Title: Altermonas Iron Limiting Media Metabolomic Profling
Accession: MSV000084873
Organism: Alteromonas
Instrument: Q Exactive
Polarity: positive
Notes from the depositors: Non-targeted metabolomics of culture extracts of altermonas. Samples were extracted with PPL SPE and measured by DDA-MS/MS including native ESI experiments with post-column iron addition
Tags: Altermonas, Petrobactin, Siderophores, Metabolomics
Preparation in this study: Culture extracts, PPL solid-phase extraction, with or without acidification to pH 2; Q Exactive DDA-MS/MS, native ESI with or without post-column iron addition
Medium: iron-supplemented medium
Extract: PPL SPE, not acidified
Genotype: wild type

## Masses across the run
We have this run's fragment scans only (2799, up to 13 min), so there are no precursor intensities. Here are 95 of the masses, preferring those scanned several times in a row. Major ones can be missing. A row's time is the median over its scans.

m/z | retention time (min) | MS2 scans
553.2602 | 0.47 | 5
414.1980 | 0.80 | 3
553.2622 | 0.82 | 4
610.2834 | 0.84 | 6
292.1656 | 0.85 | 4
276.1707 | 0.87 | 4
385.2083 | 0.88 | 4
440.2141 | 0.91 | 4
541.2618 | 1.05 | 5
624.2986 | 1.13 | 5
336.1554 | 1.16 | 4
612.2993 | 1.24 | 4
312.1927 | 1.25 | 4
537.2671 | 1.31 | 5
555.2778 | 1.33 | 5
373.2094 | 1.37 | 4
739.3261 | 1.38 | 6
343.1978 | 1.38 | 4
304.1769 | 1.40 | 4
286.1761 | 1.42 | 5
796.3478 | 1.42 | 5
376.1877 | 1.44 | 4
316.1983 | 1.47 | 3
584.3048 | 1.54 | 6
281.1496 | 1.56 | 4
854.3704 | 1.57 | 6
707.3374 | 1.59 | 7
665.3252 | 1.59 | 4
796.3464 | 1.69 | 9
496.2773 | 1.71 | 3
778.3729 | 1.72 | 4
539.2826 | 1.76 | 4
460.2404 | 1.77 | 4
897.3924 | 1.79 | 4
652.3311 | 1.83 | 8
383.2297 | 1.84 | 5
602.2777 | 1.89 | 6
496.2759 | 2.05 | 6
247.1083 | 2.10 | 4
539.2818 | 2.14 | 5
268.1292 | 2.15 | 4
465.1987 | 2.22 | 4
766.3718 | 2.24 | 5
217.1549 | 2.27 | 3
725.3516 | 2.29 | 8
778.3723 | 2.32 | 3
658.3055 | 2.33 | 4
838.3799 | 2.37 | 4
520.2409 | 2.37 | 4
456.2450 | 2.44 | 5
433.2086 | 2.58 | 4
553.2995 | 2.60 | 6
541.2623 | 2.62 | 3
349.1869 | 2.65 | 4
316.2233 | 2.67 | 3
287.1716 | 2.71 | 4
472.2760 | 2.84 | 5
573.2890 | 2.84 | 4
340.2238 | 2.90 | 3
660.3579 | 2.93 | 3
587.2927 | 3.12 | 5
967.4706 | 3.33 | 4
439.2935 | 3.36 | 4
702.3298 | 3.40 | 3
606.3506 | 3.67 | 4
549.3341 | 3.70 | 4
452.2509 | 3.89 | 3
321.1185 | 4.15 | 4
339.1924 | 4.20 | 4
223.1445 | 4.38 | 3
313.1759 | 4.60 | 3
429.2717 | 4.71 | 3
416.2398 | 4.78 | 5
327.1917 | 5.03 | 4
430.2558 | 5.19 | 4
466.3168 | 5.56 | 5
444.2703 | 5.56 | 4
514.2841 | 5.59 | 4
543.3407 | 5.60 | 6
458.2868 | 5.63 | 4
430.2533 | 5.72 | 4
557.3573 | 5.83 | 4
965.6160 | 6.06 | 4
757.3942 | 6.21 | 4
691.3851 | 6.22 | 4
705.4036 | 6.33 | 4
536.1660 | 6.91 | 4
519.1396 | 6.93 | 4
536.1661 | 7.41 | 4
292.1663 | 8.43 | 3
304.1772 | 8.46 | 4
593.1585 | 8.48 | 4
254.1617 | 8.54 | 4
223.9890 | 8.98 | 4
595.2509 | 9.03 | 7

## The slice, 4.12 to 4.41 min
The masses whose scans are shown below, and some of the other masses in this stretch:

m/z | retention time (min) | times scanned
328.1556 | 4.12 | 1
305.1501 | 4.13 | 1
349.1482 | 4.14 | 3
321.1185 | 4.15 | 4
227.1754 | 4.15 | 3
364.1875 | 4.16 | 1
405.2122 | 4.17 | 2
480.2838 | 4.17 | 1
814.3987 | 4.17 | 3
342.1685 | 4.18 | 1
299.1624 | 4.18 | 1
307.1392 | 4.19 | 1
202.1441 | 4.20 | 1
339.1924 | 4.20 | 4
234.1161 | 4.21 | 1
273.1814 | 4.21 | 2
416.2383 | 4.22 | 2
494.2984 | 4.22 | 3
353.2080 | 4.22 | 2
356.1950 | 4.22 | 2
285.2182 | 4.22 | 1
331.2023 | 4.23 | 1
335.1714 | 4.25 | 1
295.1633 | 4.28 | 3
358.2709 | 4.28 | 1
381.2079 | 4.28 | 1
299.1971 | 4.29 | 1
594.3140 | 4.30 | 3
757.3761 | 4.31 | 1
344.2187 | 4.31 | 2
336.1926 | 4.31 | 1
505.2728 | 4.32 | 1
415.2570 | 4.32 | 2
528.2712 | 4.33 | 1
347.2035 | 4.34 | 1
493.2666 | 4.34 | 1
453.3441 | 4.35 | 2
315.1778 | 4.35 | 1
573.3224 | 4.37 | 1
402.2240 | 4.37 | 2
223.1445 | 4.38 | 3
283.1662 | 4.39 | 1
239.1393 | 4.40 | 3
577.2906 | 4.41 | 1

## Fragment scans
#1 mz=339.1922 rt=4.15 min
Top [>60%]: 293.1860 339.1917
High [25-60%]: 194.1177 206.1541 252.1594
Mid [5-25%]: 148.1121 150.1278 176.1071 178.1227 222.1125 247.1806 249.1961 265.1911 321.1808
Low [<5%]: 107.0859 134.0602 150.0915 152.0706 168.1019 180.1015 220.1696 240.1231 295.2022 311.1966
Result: Likely formula C17H26N2O5 ([M+H]+, ion C17H27N2O5+). Likely class: Carboxylic acids and derivatives.
Peak assignments:
  148.1121 C10H14N+ loss of C7H13NO5
  150.1278 C10H16N+ loss of C7H11NO5
  176.1071 C11H14NO+ loss of C6H13NO4
  178.1227 C11H16NO+ loss of C6H11NO4
  194.1177 C11H16NO2+ loss of C6H11NO3
  206.1541 C13H20NO+ loss of C4H7NO4
  222.1125 C12H16NO3+ loss of C5H11NO2
  247.1806 C15H23N2O+ loss of C2H4O4
  249.1961 C15H25N2O+ loss of C2H2O4
  252.1594 C14H22NO3+ loss of C3H5NO2
  265.1911 C15H25N2O2+ loss of C2H2O3
  293.1860 C16H25N2O3+ loss of CH2O2
  311.1966 C16H27N2O4+ loss of CO
  321.1808 C17H25N2O4+ loss of H2O
  339.1917 precursor

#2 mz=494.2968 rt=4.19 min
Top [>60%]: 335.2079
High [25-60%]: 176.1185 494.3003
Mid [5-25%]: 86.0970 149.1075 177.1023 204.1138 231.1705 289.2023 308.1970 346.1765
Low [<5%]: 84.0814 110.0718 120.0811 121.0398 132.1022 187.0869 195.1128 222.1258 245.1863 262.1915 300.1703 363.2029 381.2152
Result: Ion formula probably C23H44NO10+. The call may need more than this one scan.
Peak assignments:
  86.0970 C5H12N+
  120.0811 C8H10N+
  289.2023 C15H29O5+
  335.2079 C16H31O7+ loss of C7H13NO3
  494.3003 precursor

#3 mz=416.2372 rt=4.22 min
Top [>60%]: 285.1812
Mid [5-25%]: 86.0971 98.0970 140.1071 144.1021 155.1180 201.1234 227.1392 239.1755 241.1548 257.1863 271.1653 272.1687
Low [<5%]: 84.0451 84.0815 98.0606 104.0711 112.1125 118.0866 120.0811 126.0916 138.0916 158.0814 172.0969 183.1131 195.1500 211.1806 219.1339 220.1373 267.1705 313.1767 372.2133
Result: Likely formula C19H33N3O7 ([M+H]+, ion C19H34N3O7+).
Peak assignments:
  86.0971 C5H12N+
  98.0970 C6H12N+
  120.0811 C8H10N+
  140.1071 C8H14NO+
  144.1021 C7H14NO2+
  155.1180 C8H15N2O+
  201.1234 C9H17N2O3+
  211.1806 C12H23N2O+
  227.1392 C11H19N2O3+ loss of C8H15NO4
  239.1755 C13H23N2O2+ loss of C6H11NO5
  241.1548 C12H21N2O3+ loss of C7H13NO4
  257.1863 C13H25N2O3+ loss of C6H9NO4
  271.1653 C13H23N2O4+ loss of C6H11NO3
  285.1812 C14H25N2O4+ loss of C5H9NO3
  372.2133 C17H30N3O6+ loss of C2H4O

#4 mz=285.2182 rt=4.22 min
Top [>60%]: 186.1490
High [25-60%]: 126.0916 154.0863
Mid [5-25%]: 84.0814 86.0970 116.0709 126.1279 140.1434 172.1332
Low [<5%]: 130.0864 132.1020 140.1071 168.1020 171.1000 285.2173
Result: Likely formula C15H28N2O3 ([M+H]+, ion C15H29N2O3+). Likely class: Carboxylic acids and derivatives.
Peak assignments:
  84.0814 C5H10N+
  86.0970 C5H12N+ loss of C10H17NO3
  116.0709 C5H10NO2+ loss of C10H19NO
  126.0916 C7H12NO+ loss of C8H17NO2
  126.1279 C8H16N+ loss of C7H13NO3
  140.1434 C9H18N+ loss of C6H11NO3
  154.0863 C8H12NO2+ loss of C7H17NO
  172.1332 C9H18NO2+ loss of C6H11NO
  186.1490 C10H20NO2+ loss of C5H9NO
  285.2173 precursor

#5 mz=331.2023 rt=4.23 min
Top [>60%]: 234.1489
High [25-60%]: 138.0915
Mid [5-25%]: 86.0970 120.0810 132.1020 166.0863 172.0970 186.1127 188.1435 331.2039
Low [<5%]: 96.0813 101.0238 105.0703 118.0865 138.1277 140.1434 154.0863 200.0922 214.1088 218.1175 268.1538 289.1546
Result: Tentative formulas, best first: C19H27N2O3+, score 0.67. The first would be C19H26N2O3 as [M+H]+. Assuming C19H27N2O3+: assigned ions: 289.1546 C16H21N2O3+, 234.1489 C14H20NO2+, 188.1435 C13H18N+, 186.1127 C9H16NO3+, 172.0970 C8H14NO3+, 166.0863 C9H12NO2+, 138.1277 C9H16N+, 138.0915 C8H12NO+, 132.1020 C6H14NO2+, 120.0810 C8H10N+, 96.0813 C6H10N+, 86.0970 C5H12N+.

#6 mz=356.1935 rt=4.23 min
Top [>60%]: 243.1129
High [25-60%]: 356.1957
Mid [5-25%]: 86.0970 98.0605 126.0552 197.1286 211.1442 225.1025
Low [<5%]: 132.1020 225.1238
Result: Low-mass fragments fit 126.0552 C6H8NO2+, 98.0605 C5H8NO+, 86.0970 C5H12N+.

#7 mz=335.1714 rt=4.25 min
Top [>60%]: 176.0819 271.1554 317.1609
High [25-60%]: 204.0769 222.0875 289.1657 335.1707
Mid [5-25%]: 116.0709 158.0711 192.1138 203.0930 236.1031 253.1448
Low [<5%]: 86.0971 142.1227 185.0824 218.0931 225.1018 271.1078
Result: Formula C16H22N4O4 ([M+H]+), rings plus double bonds: 8. No structure assigned.
Peak assignments:
  116.0709 C5H10NO2+
  158.0711 C9H8N3+ loss of C7H15NO4
  176.0819 C9H10N3O+ loss of C7H13NO3
  192.1138 C10H14N3O+ loss of C6H9NO3
  203.0930 C10H11N4O+ loss of C6H12O3
  204.0769 C10H10N3O2+ loss of C6H13NO2
  222.0875 C10H12N3O3+ loss of C6H11NO
  236.1031 C11H14N3O3+ loss of C5H9NO
  271.1554 C15H19N4O+ loss of CH2O2 + H2O
  289.1657 C15H21N4O2+ loss of CH2O2
  317.1609 C16H21N4O3+ loss of H2O
  335.1707 precursor

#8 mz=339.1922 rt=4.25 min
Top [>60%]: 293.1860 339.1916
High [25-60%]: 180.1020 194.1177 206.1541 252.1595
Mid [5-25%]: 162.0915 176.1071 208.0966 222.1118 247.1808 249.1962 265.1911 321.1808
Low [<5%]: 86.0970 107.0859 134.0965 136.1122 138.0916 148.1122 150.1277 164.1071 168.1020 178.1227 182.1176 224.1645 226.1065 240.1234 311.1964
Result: Likely formula C17H26N2O5 ([M+H]+, ion C17H27N2O5+). Likely class: Carboxylic acids and derivatives.
Peak assignments:
  86.0970 C5H12N+
  136.1122 C9H14N+
  162.0915 C10H12NO+ loss of C7H15NO4
  176.1071 C11H14NO+ loss of C6H13NO4
  178.1227 C11H16NO+ loss of C6H11NO4
  180.1020 C10H14NO2+ loss of C7H13NO3
  194.1177 C11H16NO2+ loss of C6H11NO3
  206.1541 C13H20NO+ loss of C4H7NO4
  208.0966 C11H14NO3+ loss of C6H13NO2
  222.1118 C12H16NO3+ loss of C5H11NO2
  224.1645 C13H22NO2+ loss of C4H5NO3
  247.1808 C15H23N2O+ loss of C2H4O4
  249.1962 C15H25N2O+ loss of C2H2O4
  252.1595 C14H22NO3+ loss of C3H5NO2
  265.1911 C15H25N2O2+ loss of C2H2O3
  293.1860 C16H25N2O3+ loss of CH2O2
  311.1964 C16H27N2O4+ loss of CO
  321.1808 C17H25N2O4+ loss of H2O
  339.1916 precursor

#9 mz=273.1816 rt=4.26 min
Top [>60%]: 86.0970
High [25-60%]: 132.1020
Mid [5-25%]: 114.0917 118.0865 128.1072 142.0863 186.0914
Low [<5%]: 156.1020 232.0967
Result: Likely formula C13H24N2O4 ([M+H]+, ion C13H25N2O4+). Likely class: Carboxylic acids and derivatives.
Peak assignments:
  86.0970 C5H12N+ loss of C8H13NO4
  114.0917 C6H12NO+ loss of C7H13NO3
  118.0865 C5H12NO2+ loss of C8H13NO2
  128.1072 C7H14NO+ loss of C6H11NO3
  132.1020 C6H14NO2+ loss of C7H11NO2
  142.0863 C7H12NO2+ loss of C6H13NO2

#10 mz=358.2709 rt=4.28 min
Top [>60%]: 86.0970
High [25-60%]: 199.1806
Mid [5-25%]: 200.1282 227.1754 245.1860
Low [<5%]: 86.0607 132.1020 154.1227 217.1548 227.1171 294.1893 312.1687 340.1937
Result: Likely formula C18H35N3O4 ([M+H]+, ion C18H36N3O4+).
Peak assignments:
  86.0607 C4H8NO+
  86.0970 C5H12N+
  199.1806 C11H23N2O+ loss of C7H13NO3
  200.1282 C10H18NO3+ loss of C8H18N2O
  227.1754 C12H23N2O2+ loss of C6H13NO2
  245.1860 C12H25N2O3+ loss of C6H11NO
Ranked candidates for C18H35N3O4 [M+H]+:
  15% Leu-leu-leu, CC(C)CC(N)C(=O)NC(CC(C)C)C(=O)NC(CC(C)C)C(=O)O
  4% Ile-Ile-Ile, CCC(C)C(N)C(=O)NC(C(=O)NC(C(=O)O)C(C)CC)C(C)CC
  81% other

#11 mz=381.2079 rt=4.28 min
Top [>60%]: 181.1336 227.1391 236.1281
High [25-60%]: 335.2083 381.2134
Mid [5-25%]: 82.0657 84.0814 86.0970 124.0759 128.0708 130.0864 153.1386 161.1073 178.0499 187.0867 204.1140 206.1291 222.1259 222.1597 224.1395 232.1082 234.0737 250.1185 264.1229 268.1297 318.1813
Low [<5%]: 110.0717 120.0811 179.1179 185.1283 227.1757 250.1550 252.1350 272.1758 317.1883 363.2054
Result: Low-mass fragments fit 161.1073 C10H13N2+, 153.1386 C9H17N2+, 124.0759 C7H10NO+, 86.0970 C5H12N+, 84.0814 C5H10N+, 82.0657 C5H8N+. Commonly read as 84.0814 (lysine or pipecolate immonium), though other structures fit.

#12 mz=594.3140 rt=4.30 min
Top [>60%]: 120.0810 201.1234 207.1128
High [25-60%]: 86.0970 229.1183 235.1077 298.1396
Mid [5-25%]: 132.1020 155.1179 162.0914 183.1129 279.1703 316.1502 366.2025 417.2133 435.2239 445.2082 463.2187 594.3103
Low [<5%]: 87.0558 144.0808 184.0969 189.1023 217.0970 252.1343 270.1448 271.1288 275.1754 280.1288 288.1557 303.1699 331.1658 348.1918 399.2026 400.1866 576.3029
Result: Likely formula C28H43N5O9 ([M+H]+, ion C28H44N5O9+). Likely class: Polypeptides.
Peak assignments:
  86.0970 C5H12N+
  87.0558 C3H7N2O+
  120.0810 C8H10N+
  132.1020 C6H14NO2+
  155.1179 C8H15N2O+
  162.0914 C10H12NO+
  183.1129 C9H15N2O2+
  184.0969 C9H14NO3+
  201.1234 C9H17N2O3+
  207.1128 C11H15N2O2+
  229.1183 C10H17N2O4+
  235.1077 C12H15N2O3+
  279.1703 C15H23N2O3+
  280.1288 C13H18N3O4+
  298.1396 C13H20N3O5+
  303.1699 C17H23N2O3+
  316.1502 C13H22N3O6+
  366.2025 C18H28N3O5+
  435.2239 C21H31N4O6+ loss of C7H13NO3
  445.2082 C22H29N4O6+ loss of C6H15NO3
  463.2187 C22H31N4O7+ loss of C6H13NO2
  594.3103 precursor

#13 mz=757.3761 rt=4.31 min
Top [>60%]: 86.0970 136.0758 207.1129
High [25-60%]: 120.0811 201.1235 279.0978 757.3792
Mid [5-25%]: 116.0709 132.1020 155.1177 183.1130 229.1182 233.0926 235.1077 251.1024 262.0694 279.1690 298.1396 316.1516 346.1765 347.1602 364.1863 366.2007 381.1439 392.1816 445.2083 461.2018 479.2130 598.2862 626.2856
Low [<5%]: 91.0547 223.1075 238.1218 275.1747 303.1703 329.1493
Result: Tentative formulas, best first: C36H57N2O15+, score 0.08. Low-mass fragments fit 120.0811 C8H10N+, 116.0709 C5H10NO2+, 86.0970 C5H12N+. Commonly read as 120.0811 (phenylalanine immonium), 86.0970 (leucine or isoleucine immonium), though other structures fit.

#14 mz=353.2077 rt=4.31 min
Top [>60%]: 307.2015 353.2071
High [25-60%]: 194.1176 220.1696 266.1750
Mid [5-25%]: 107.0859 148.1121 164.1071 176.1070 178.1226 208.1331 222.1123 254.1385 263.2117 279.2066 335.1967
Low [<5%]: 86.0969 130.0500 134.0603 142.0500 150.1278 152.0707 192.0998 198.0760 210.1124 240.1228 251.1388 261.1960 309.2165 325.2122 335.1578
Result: Likely formula C18H28N2O5 ([M+H]+, ion C18H29N2O5+). Likely class: Carboxylic acids and derivatives.
Peak assignments:
  107.0859 C8H11+
  130.0500 C5H8NO3+
  148.1121 C10H14N+
  150.1278 C10H16N+
  152.0707 C8H10NO2+
  164.1071 C10H14NO+ loss of C8H15NO4
  176.1070 C11H14NO+ loss of C7H15NO4
  178.1226 C11H16NO+ loss of C7H13NO4
  194.1176 C11H16NO2+ loss of C7H13NO3
  198.0760 C9H12NO4+ loss of C9H17NO
  208.1331 C12H18NO2+ loss of C6H11NO3
  220.1696 C14H22NO+ loss of C4H7NO4
  222.1123 C12H16NO3+ loss of C6H13NO2
  254.1385 C13H20NO4+ loss of C5H9NO
  261.1960 C16H25N2O+ loss of C2H4O4
  263.2117 C16H27N2O+ loss of C2H2O4
  266.1750 C15H24NO3+ loss of C3H5NO2
  279.2066 C16H27N2O2+ loss of C2H2O3
  307.2015 C17H27N2O3+ loss of CH2O2
  325.2122 C17H29N2O4+ loss of CO
  335.1967 C18H27N2O4+ loss of H2O
  353.2071 precursor

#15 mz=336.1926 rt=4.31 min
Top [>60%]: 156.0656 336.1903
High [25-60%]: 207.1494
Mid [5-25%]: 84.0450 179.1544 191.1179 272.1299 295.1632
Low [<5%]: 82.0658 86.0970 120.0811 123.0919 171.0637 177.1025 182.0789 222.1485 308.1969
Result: Tentative formulas, best first: C17H26N3O4+, score 0.85. The first would be C17H25N3O4 as [M+H]+. Assuming C17H26N3O4+: assigned ions: 272.1299 C16H18NO3+, 207.1494 C12H19N2O+, 191.1179 C11H15N2O+, 179.1544 C11H19N2+, 156.0656 C7H10NO3+, 86.0970 C5H12N+, 84.0450 C4H6NO+. Neutral losses: C5H7NO3 to 207.1494.

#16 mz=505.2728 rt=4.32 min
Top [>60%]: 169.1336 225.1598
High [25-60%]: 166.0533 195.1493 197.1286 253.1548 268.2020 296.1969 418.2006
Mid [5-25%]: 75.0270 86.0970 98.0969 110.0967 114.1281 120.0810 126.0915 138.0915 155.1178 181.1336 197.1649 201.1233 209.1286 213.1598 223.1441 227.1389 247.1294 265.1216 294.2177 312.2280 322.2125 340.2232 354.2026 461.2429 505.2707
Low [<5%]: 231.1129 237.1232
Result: Low-mass fragments fit 126.0915 C7H12NO+, 120.0810 C8H10N+, 114.1281 C7H16N+, 110.0967 C7H12N+, 98.0969 C6H12N+, 86.0970 C5H12N+. Commonly read as 86.0970 (leucine or isoleucine immonium), though other structures fit.

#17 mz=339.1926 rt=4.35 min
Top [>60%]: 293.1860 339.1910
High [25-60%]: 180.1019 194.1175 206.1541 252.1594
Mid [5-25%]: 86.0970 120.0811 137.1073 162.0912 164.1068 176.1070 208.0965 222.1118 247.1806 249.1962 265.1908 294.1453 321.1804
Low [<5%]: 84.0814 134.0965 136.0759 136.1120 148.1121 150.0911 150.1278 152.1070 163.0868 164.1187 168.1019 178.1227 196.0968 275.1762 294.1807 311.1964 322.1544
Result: Likely formula C17H26N2O5 ([M+H]+, ion C17H27N2O5+). Likely class: Carboxylic acids and derivatives.
Peak assignments:
  86.0970 C5H12N+
  120.0811 C8H10N+
  136.1120 C9H14N+
  137.1073 C8H13N2+
  162.0912 C10H12NO+ loss of C7H15NO4
  164.1068 C10H14NO+ loss of C7H13NO4
  176.1070 C11H14NO+ loss of C6H13NO4
  178.1227 C11H16NO+ loss of C6H11NO4
  180.1019 C10H14NO2+ loss of C7H13NO3
  194.1175 C11H16NO2+ loss of C6H11NO3
  196.0968 C10H14NO3+ loss of C7H13NO2
  206.1541 C13H20NO+ loss of C4H7NO4
  208.0965 C11H14NO3+ loss of C6H13NO2
  222.1118 C12H16NO3+ loss of C5H11NO2
  247.1806 C15H23N2O+ loss of C2H4O4
  249.1962 C15H25N2O+ loss of C2H2O4
  252.1594 C14H22NO3+ loss of C3H5NO2
  265.1908 C15H25N2O2+ loss of C2H2O3
  293.1860 C16H25N2O3+ loss of CH2O2
  294.1453 C16H22O5+•
  311.1964 C16H27N2O4+ loss of CO
  321.1804 C17H25N2O4+ loss of H2O
  339.1910 precursor

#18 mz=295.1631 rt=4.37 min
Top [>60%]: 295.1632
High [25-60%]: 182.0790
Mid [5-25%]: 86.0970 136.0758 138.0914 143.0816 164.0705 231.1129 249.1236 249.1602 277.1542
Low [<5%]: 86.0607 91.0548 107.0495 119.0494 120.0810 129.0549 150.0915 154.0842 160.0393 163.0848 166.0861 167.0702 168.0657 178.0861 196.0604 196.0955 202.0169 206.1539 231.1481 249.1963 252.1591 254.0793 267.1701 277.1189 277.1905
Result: Likely formula C13H24N2O4 ([M+Na]+, ion C13H24N2NaO4+). Likely class: Carboxylic acids and derivatives.
Peak assignments:
  86.0970 C5H12N+
  107.0495 C7H7O+
  120.0810 C8H10N+
  136.0758 C8H10NO+
  138.0914 C8H12NO+ loss of C5H12NNaO3
  143.0816 C6H11N2O2+ loss of C7H13NaO2
  150.0915 C9H12NO+
  166.0861 C9H12NO2+
  167.0702 C9H11O3+
  168.0657 C8H10NO3+
  178.0861 C10H12NO2+
  182.0790 C7H13NNaO3+ loss of C6H11NO
  295.1632 precursor

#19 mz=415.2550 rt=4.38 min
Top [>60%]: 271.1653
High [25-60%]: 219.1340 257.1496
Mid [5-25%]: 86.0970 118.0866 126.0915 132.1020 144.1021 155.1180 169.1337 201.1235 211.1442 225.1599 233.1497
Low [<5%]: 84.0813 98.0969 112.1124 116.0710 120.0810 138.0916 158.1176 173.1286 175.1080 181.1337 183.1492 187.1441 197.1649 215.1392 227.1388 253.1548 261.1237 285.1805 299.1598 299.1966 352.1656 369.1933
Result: Tentative formulas, best first: C19H35N4O6+, score 0.19. Low-mass fragments fit 118.0866 C5H12NO2+, 86.0970 C5H12N+.

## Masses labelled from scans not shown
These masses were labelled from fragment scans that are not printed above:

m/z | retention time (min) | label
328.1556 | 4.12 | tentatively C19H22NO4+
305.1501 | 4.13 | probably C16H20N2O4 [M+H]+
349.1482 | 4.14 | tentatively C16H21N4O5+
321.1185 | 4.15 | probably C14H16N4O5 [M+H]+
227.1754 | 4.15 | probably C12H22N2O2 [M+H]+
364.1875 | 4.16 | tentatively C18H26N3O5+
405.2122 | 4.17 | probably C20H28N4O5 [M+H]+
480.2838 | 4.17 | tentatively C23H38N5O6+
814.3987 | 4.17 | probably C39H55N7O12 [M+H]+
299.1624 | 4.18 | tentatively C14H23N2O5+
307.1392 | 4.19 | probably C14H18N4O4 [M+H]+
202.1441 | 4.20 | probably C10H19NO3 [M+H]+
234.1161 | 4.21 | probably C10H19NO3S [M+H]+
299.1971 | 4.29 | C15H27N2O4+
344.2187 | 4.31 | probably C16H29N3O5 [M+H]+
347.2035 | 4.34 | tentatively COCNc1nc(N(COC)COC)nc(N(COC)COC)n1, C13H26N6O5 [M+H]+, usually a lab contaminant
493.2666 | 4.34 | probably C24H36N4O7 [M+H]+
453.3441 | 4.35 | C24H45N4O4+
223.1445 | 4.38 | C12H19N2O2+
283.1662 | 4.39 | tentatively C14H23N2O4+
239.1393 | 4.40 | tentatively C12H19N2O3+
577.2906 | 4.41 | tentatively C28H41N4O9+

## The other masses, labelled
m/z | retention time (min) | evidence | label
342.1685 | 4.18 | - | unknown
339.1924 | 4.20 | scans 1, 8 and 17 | probably C17H26N2O5 [M+H]+
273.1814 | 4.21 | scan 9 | probably C13H24N2O4 [M+H]+
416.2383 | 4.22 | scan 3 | probably C19H33N3O7 [M+H]+
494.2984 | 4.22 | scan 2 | tentatively C23H44NO10+
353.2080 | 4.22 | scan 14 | probably C18H28N2O5 [M+H]+
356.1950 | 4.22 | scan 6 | unknown
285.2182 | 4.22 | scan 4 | probably C15H28N2O3 [M+H]+
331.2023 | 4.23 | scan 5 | unknown
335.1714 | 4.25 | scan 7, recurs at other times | probably C16H22N4O4 [M+H]+ (perhaps background, or a peak's tail)
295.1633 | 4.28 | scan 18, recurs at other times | probably C13H24N2O4 [M+Na]+ (perhaps background, or a peak's tail)
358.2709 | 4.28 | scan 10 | probably C18H35N3O4 [M+H]+
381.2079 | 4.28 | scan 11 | unknown
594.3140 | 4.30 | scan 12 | probably C28H43N5O9 [M+H]+
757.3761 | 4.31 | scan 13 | unknown
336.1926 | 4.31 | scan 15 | unknown
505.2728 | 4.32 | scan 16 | unknown
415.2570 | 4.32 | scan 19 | unknown
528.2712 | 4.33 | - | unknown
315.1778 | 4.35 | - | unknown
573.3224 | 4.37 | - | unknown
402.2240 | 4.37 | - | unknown